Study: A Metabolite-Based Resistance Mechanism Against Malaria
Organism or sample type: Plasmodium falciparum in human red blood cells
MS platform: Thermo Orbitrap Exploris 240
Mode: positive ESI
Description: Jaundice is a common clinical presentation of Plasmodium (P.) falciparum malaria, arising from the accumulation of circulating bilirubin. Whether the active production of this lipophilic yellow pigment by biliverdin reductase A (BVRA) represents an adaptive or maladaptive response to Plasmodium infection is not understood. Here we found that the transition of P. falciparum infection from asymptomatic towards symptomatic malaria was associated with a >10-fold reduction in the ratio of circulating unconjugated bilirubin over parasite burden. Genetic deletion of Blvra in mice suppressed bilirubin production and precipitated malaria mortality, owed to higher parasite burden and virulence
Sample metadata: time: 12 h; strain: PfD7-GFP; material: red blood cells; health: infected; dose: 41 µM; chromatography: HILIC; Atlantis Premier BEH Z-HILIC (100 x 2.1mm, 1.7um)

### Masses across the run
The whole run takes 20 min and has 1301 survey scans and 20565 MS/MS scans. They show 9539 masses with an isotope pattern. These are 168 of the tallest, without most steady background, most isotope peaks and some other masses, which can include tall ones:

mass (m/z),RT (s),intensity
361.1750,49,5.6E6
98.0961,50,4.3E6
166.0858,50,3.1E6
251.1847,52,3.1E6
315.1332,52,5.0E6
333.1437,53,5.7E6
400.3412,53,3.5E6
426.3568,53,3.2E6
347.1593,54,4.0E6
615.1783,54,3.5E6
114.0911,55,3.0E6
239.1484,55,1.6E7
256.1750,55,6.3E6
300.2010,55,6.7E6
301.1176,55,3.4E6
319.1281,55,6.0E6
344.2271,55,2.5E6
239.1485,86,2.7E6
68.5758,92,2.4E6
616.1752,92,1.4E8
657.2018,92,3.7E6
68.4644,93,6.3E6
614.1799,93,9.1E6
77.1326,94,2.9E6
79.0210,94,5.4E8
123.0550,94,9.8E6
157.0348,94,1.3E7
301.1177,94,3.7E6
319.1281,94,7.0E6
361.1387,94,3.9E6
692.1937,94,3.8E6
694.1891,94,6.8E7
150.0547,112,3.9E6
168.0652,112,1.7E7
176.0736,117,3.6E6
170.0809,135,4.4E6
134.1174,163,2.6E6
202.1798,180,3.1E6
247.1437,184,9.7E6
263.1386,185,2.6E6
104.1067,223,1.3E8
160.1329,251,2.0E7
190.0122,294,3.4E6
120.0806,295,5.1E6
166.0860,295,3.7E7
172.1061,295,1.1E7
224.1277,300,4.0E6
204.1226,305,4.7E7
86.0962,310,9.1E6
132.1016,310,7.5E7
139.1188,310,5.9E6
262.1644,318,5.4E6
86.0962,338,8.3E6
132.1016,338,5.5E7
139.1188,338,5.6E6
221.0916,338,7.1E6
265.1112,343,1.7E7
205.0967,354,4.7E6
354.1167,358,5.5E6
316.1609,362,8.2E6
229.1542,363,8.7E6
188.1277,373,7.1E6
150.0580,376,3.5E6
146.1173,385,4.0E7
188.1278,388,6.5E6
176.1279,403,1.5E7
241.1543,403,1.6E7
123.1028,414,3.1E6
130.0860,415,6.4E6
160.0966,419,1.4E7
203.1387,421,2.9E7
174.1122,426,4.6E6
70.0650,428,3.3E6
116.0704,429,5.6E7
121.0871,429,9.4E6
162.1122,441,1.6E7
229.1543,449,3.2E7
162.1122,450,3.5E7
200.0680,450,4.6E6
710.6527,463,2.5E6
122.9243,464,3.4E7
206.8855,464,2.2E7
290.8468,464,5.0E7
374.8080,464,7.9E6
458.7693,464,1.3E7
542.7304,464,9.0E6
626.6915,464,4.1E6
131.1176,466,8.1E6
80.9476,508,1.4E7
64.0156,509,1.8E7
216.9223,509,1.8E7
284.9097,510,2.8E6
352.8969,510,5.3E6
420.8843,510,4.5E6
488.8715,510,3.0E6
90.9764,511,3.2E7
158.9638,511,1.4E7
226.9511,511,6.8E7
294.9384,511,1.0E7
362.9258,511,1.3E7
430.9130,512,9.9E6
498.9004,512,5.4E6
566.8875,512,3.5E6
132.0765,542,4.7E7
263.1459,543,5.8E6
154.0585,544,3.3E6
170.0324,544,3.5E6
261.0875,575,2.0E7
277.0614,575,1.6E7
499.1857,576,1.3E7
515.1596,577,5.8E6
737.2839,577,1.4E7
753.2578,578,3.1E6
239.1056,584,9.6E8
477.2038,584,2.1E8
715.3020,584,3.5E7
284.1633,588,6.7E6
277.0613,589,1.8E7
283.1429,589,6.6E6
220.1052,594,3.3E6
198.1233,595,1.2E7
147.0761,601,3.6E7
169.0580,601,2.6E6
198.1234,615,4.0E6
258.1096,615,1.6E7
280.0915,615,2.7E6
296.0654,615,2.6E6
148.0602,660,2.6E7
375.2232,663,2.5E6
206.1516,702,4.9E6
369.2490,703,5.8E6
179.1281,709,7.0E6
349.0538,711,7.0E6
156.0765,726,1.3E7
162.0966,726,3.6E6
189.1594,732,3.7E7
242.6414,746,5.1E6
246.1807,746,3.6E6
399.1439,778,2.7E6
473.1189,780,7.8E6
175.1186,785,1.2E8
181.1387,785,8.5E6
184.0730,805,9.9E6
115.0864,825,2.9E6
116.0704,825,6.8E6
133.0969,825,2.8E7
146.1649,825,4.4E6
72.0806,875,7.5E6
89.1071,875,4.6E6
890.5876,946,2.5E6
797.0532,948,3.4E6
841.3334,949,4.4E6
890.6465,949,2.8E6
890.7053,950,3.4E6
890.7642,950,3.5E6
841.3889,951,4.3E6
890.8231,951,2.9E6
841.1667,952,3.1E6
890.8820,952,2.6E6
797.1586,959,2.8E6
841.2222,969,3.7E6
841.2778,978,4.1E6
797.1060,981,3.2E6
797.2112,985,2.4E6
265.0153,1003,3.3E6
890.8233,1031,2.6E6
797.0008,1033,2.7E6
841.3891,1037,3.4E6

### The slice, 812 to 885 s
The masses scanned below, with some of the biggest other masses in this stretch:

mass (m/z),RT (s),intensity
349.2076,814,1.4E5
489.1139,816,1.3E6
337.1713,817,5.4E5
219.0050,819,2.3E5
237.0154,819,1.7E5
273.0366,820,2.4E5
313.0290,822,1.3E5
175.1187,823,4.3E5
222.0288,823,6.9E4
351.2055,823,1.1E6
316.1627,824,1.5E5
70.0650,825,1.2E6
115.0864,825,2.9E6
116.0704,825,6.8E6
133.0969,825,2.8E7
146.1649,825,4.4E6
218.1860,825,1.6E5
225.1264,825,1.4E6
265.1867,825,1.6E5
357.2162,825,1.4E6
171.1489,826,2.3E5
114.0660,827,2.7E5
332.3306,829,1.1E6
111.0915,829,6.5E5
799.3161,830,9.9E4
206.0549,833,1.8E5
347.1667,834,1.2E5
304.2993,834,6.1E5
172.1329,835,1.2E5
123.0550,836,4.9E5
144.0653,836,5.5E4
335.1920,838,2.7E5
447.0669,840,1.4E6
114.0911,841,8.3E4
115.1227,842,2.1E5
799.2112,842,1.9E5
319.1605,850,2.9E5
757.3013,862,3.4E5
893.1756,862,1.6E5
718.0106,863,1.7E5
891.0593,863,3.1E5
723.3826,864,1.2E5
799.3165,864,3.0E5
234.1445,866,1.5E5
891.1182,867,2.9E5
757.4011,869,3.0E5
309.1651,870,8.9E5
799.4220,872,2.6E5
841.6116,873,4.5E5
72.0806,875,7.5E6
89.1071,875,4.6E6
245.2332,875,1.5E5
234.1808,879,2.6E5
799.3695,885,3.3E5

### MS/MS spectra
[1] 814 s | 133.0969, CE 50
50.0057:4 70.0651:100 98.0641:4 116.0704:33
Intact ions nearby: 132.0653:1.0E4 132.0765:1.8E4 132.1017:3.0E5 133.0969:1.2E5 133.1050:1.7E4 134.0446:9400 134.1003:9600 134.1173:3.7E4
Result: Ion formula C5H13N2O2+; adduct and structure open. Class: Carboxylic acids and derivatives.
Annotated peaks:
116.0704 = C5H10NO2+ (loss of NH3)
70.0651 = C4H8N+ (loss of CH5NO2)

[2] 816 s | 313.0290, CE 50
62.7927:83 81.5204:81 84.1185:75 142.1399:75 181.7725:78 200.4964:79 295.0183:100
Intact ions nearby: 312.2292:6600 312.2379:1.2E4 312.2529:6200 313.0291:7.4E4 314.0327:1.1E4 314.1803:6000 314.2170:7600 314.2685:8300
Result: Ion formula probably C7H15NaO10P+. Some main peaks are unassigned, so the spectrum may be mixed.

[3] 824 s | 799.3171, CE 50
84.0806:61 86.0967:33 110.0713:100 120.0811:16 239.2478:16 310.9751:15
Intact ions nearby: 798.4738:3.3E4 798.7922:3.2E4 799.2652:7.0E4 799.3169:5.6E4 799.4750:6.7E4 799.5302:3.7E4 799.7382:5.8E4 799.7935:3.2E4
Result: Low-mass fragments fit 120.0811 C8H10N+, 110.0713 C5H8N3+, 86.0967 C5H12N+, 84.0806 C5H10N+. Possible markers: 120.0811 (phenylalanine immonium), 110.0713 (histidine immonium), 86.0967 (leucine or isoleucine immonium). Formula: undetermined. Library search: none. The spectrum may be mixed.

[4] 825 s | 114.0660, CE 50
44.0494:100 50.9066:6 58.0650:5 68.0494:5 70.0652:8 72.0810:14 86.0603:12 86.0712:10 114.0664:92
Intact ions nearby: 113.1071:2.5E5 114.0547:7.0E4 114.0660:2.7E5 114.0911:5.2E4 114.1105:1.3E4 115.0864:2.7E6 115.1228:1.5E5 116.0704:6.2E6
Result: [M+H]+ of C4H7N3O, probably Creatinine, CN1CC(=O)NC1=N. Class: Carboxylic acids and derivatives.
Structure candidates for C4H7N3O [M+H]+, most likely first:
Creatinine, CN1CC(=O)NC1=N (0.87)
other (0.13)
Annotated peaks:
114.0664 = C4H8N3O+ (precursor)
86.0712 = C3H8N3+ (loss of CO)
58.0650 = C3H8N+ (loss of CN2O)
44.0494 = C2H6N+ (loss of C2H2N2O)

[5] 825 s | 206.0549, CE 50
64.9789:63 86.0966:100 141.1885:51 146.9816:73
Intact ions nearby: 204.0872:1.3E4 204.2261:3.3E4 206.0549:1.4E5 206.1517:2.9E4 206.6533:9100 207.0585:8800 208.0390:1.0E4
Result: Ion formula probably C5H14NNaO4P+.
Structure candidates for C5H14NO4P [M+Na]+, most likely first:
Phosphocholine, C[N+](C)(C)CCOP(=O)([O-])O (0.49)
other (0.51)
Annotated peaks:
146.9816 = C2H5NaO4P+ (loss of C3H9N)
86.0966 = C5H12N+ (loss of H2NaO4P)

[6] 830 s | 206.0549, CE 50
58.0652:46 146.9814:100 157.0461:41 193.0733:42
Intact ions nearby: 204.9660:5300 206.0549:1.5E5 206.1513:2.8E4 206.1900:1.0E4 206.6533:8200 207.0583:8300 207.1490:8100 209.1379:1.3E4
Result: Ion formula C5H14NNaO4P+; adduct and structure open.
Structure candidates for C5H14NO4P [M+Na]+, most likely first:
Phosphocholine, C[N+](C)(C)CCOP(=O)([O-])O (0.34)
other (0.66)
Annotated peaks:
146.9814 = C2H5NaO4P+ (loss of C3H9N)
58.0652 = C3H8N+ (loss of C2H6NaO4P)

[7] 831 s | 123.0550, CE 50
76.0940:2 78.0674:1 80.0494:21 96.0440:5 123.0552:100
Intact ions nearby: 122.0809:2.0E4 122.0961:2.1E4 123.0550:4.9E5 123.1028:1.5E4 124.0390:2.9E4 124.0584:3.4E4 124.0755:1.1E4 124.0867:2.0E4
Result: Ion C6H7N2O+, likely [M+H]+ of C6H6N2O; structure open.
Structure candidates for C6H6N2O [M+H]+, most likely first:
Nicotinamide, NC(=O)c1cccnc1 (0.49)
Isonicotinamide, NC(=O)c1ccncc1 (0.34)
other (0.17)
Annotated peaks:
123.0552 = C6H7N2O+ (precursor)
96.0440 = C5H6NO+ (loss of HCN)
80.0494 = C5H6N+ (loss of HNCO)

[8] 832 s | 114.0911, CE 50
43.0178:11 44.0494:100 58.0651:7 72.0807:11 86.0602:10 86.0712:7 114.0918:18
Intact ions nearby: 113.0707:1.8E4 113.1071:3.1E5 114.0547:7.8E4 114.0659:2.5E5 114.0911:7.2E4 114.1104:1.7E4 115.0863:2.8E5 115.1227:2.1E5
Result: Ion formula C6H12NO+; adduct and structure open.
Annotated peaks:
114.0918 = C6H12NO+ (precursor)
86.0602 = C4H8NO+ (loss of C2H4)
72.0807 = C4H10N+ (loss of C2H2O)
58.0651 = C3H8N+ (loss of C3H4O)
44.0494 = C2H6N+ (loss of C4H6O)
43.0178 = C2H3O+ (loss of C4H9N)

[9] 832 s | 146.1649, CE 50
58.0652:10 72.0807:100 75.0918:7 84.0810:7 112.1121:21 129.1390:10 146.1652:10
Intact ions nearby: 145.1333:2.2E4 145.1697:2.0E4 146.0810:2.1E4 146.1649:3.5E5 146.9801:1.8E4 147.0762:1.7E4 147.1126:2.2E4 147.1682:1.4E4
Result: [M+H]+ of spermidine (C7H19N3); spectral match. NCCCCNCCCN.
Annotated peaks:
146.1652 = C7H20N3+ (precursor)
129.1390 = C7H17N2+ (loss of NH3)
75.0918 = C3H11N2+ (loss of C4H9N)
72.0807 = C4H10N+ (piece *CCCCN)
58.0652 = C3H8N+ (loss of C4H12N2)

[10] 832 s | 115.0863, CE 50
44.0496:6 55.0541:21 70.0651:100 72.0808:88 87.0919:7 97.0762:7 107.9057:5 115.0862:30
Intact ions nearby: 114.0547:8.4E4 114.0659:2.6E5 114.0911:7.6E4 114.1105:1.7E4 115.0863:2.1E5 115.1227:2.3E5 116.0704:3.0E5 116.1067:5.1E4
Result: Ion formula C5H11N2O+; adduct and structure open. Class: Carboxylic acids and derivatives. Possibly formed in the source.
Annotated peaks:
115.0862 = C5H11N2O+ (precursor)
97.0762 = C5H9N2+ (loss of H2O)
87.0919 = C4H11N2+ (loss of CO)
72.0808 = C4H10N+ (loss of HNCO)
70.0651 = C4H8N+ (loss of CH3NO)
55.0541 = C4H7+ (loss of CH4N2O)
44.0496 = C2H6N+ (loss of C3H5NO)

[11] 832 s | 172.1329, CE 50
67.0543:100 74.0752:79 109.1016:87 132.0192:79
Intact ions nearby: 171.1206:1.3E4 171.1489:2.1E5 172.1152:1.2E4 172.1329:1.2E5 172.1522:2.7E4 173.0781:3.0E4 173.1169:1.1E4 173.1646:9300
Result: Ion formula C9H18NO2+; adduct and structure open.
Annotated peaks:
109.1016 = C8H13+ (loss of CH5NO2)
67.0543 = C5H7+ (loss of C4H11NO2)

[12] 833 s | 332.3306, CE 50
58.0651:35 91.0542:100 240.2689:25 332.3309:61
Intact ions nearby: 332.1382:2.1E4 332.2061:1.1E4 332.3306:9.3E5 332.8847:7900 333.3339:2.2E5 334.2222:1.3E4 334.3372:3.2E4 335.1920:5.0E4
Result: Ion formula C23H42N+; adduct and structure open.
Annotated peaks:
332.3309 = C23H42N+ (precursor)
240.2689 = C16H34N+ (loss of C7H8)
91.0542 = C7H7+
58.0651 = C3H8N+

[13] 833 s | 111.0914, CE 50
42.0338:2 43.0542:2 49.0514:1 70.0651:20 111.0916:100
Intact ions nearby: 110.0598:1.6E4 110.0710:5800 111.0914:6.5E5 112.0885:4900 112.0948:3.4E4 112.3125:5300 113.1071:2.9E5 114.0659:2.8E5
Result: Ion formula C6H11N2+; adduct and structure open.
Annotated peaks:
111.0916 = C6H11N2+ (precursor)
70.0651 = C4H8N+ (loss of C2H3N)
43.0542 = C3H7+ (loss of C3H4N2)
42.0338 = C2H4N+ (loss of C4H7N)

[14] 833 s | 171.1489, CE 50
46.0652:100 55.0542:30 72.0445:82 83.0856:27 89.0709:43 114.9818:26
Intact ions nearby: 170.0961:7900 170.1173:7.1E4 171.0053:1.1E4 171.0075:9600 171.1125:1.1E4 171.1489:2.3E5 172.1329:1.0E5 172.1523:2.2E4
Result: C9H18N2O, seen as [M+H]+; assigned to 3-Cyclohexyl-1,1-dimethylurea, CN(C)C(=O)NC1CCCCC1. Class: Organic carbonic acids and derivatives.
Structure candidates for C9H18N2O [M+H]+, most likely first:
3-Cyclohexyl-1,1-dimethylurea, CN(C)C(=O)NC1CCCCC1 (0.92)
other (0.08)
Annotated peaks:
89.0709 = C3H9N2O+ (loss of C6H10)
83.0856 = C6H11+ (piece *C1CCCCC1)
72.0445 = C3H6NO+ (loss of C6H13N)
55.0542 = C4H7+ (loss of C5H12N2O)
46.0652 = C2H8N+ (loss of C7H11NO)

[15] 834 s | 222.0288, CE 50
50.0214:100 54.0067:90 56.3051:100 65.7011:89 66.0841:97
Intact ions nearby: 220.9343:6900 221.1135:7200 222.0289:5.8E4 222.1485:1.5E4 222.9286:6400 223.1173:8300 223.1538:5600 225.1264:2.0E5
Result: Ion formula C5H14KNO4P+; adduct and structure open. Another ion of the same compound would help confirm this. Some main peaks are unassigned, so the spectrum may be mixed.

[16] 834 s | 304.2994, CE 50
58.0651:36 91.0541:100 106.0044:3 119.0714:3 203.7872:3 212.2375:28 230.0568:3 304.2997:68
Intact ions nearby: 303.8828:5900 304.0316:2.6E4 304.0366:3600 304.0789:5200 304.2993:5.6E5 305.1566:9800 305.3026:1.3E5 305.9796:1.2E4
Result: Ion formula C21H38N+; adduct and structure open. Class: Benzene and substituted derivatives.
Annotated peaks:
304.2997 = C21H38N+ (precursor)
212.2375 = C14H30N+ (loss of C7H8)
91.0541 = C7H7+
58.0651 = C3H8N+

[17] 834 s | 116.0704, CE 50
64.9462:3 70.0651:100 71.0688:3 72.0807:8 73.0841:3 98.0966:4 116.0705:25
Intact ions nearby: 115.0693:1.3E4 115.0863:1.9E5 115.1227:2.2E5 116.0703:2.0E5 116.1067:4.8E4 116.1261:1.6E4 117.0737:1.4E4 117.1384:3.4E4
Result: This mass peaks at the same time as that of scan 1, and together they fit one molecule, C5H12N2O2, as [M+H]+ there and [M+H-NH3]+ here. Without that clue: C5H9NO2, seen as [M+H]+; assigned to Proline, O=C(O)C1CCCN1. Class: Carboxylic acids and derivatives.
Structure candidates for C5H9NO2 [M+H]+, most likely first:
Proline, O=C(O)C1CCCN1 (0.96)
other (0.04)
Annotated peaks:
116.0705 = C5H10NO2+ (precursor)
72.0807 = C4H10N+ (loss of CO2)
70.0651 = C4H8N+ pyrrolinium (proline/pyrrolidine immonium)

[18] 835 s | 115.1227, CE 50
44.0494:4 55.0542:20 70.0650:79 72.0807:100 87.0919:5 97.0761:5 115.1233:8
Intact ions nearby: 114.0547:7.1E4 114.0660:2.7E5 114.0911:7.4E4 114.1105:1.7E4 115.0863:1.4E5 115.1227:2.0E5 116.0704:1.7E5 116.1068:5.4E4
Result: Ion C6H15N2+, likely [M+H]+ of C6H14N2; structure open. Class: Organonitrogen compounds.
Annotated peaks:
115.1233 = C6H15N2+ (precursor)
87.0919 = C4H11N2+ (loss of C2H4)
72.0807 = C4H10N+ (loss of C2H5N)
70.0650 = C4H8N+ (loss of C2H7N)
55.0542 = C4H7+ (loss of C2H8N2)
44.0494 = C2H6N+ (loss of C4H9N)

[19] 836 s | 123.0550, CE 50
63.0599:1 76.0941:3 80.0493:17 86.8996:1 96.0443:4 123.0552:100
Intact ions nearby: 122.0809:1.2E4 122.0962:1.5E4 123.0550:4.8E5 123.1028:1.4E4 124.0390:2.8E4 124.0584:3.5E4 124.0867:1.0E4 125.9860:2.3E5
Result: Ion formula C6H7N2O+; adduct and structure open. Possibly formed in the source.
Annotated peaks:
123.0552 = C6H7N2O+ (precursor)
96.0443 = C5H6NO+ (loss of HCN)
80.0493 = C5H6N+ (loss of HNCO)

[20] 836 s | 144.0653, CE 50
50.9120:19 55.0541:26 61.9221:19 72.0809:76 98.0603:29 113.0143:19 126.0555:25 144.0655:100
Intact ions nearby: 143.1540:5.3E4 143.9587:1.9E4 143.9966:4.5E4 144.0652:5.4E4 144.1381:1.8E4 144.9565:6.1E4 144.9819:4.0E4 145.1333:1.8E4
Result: Ion formula C6H10NO3+; adduct and structure open.
Annotated peaks:
144.0655 = C6H10NO3+ (precursor)
126.0555 = C6H8NO2+ (loss of H2O)
98.0603 = C5H8NO+ (loss of CH2O2)
72.0809 = C4H10N+ (loss of C2O3)
55.0541 = C4H7+ (loss of C2H3NO3)

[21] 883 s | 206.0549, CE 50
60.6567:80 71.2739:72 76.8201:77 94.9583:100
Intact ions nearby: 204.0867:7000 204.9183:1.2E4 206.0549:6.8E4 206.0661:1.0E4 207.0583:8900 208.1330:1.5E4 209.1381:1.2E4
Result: Ion formula C5H14NNaO4P+; adduct and structure open. Another ion of the same compound would help confirm this. Some main peaks are unassigned, so the spectrum may be mixed.

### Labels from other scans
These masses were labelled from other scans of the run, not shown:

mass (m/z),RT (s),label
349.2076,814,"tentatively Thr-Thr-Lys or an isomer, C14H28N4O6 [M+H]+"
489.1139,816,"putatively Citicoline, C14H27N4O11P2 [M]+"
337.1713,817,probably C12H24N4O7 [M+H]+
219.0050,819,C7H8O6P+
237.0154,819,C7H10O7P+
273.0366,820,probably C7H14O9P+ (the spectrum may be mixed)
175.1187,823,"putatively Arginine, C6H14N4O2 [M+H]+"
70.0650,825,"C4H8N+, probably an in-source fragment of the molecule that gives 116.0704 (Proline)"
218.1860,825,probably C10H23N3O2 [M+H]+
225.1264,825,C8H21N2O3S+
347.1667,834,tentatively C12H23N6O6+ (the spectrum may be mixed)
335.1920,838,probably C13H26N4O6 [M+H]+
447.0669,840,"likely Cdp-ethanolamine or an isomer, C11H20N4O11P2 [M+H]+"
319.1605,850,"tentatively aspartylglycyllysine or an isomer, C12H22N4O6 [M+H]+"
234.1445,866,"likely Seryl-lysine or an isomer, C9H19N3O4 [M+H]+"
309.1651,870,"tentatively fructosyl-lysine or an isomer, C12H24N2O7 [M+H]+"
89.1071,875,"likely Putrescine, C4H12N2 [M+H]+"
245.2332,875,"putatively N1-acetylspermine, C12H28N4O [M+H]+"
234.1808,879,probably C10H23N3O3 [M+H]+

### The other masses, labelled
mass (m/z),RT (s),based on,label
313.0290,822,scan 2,tentatively C7H15NaO10P+ (the spectrum may be mixed)
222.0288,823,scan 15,probably C5H14KNO4P+ (the spectrum may be mixed)
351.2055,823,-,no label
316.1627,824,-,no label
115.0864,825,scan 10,C5H11N2O+
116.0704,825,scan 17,"Proline, C5H9NO2 [M+H]+"
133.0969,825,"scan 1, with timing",probably [M+NH4]+ of the molecule that gives 116.0704 (Proline)
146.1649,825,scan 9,"putatively spermidine, C7H19N3 [M+H]+"
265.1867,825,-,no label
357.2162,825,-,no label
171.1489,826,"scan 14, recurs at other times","3-Cyclohexyl-1,1-dimethylurea, C9H18N2O [M+H]+ (perhaps background, or a peak's tail)"
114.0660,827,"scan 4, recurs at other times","likely Creatinine, C4H7N3O [M+H]+ (perhaps background, or a peak's tail)"
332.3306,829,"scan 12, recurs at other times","C23H42N+ (perhaps background, or a peak's tail)"
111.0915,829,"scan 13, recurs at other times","C6H11N2+ (perhaps background, or a peak's tail)"
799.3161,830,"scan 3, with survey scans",probably an isotope peak of 797.3168
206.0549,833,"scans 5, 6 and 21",tentatively C5H14NNaO4P+
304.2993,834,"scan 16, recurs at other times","C21H38N+ (perhaps background, or a peak's tail)"
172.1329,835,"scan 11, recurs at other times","C9H18NO2+ (perhaps background, or a peak's tail)"
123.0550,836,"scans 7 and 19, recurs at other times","probably C6H6N2O [M+H]+ (perhaps background, or a peak's tail)"
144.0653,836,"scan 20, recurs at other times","C6H10NO3+ (perhaps background, or a peak's tail)"
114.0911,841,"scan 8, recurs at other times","C6H12NO+ (perhaps background, or a peak's tail)"
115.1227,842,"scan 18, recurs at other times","probably C6H14N2 [M+H]+ (perhaps background, or a peak's tail)"
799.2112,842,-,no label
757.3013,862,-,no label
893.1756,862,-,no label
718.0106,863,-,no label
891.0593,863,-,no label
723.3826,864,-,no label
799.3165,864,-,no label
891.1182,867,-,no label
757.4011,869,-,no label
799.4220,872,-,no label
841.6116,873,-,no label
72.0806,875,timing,probably [M+H-NH3]+ of the molecule that gives 89.1071 (likely Putrescine)
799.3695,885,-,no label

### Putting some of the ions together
- At 825 s, 3 masses probably come from one molecule, Proline (C5H9NO2): 116.0704 [M+H]+, 133.0969 [M+NH4]+ and 70.0650 fragment.
- At 875 s, 2 masses probably come from one molecule, likely Putrescine (C4H12N2): 89.1071 [M+H]+ and 72.0806 [M+H-NH3]+.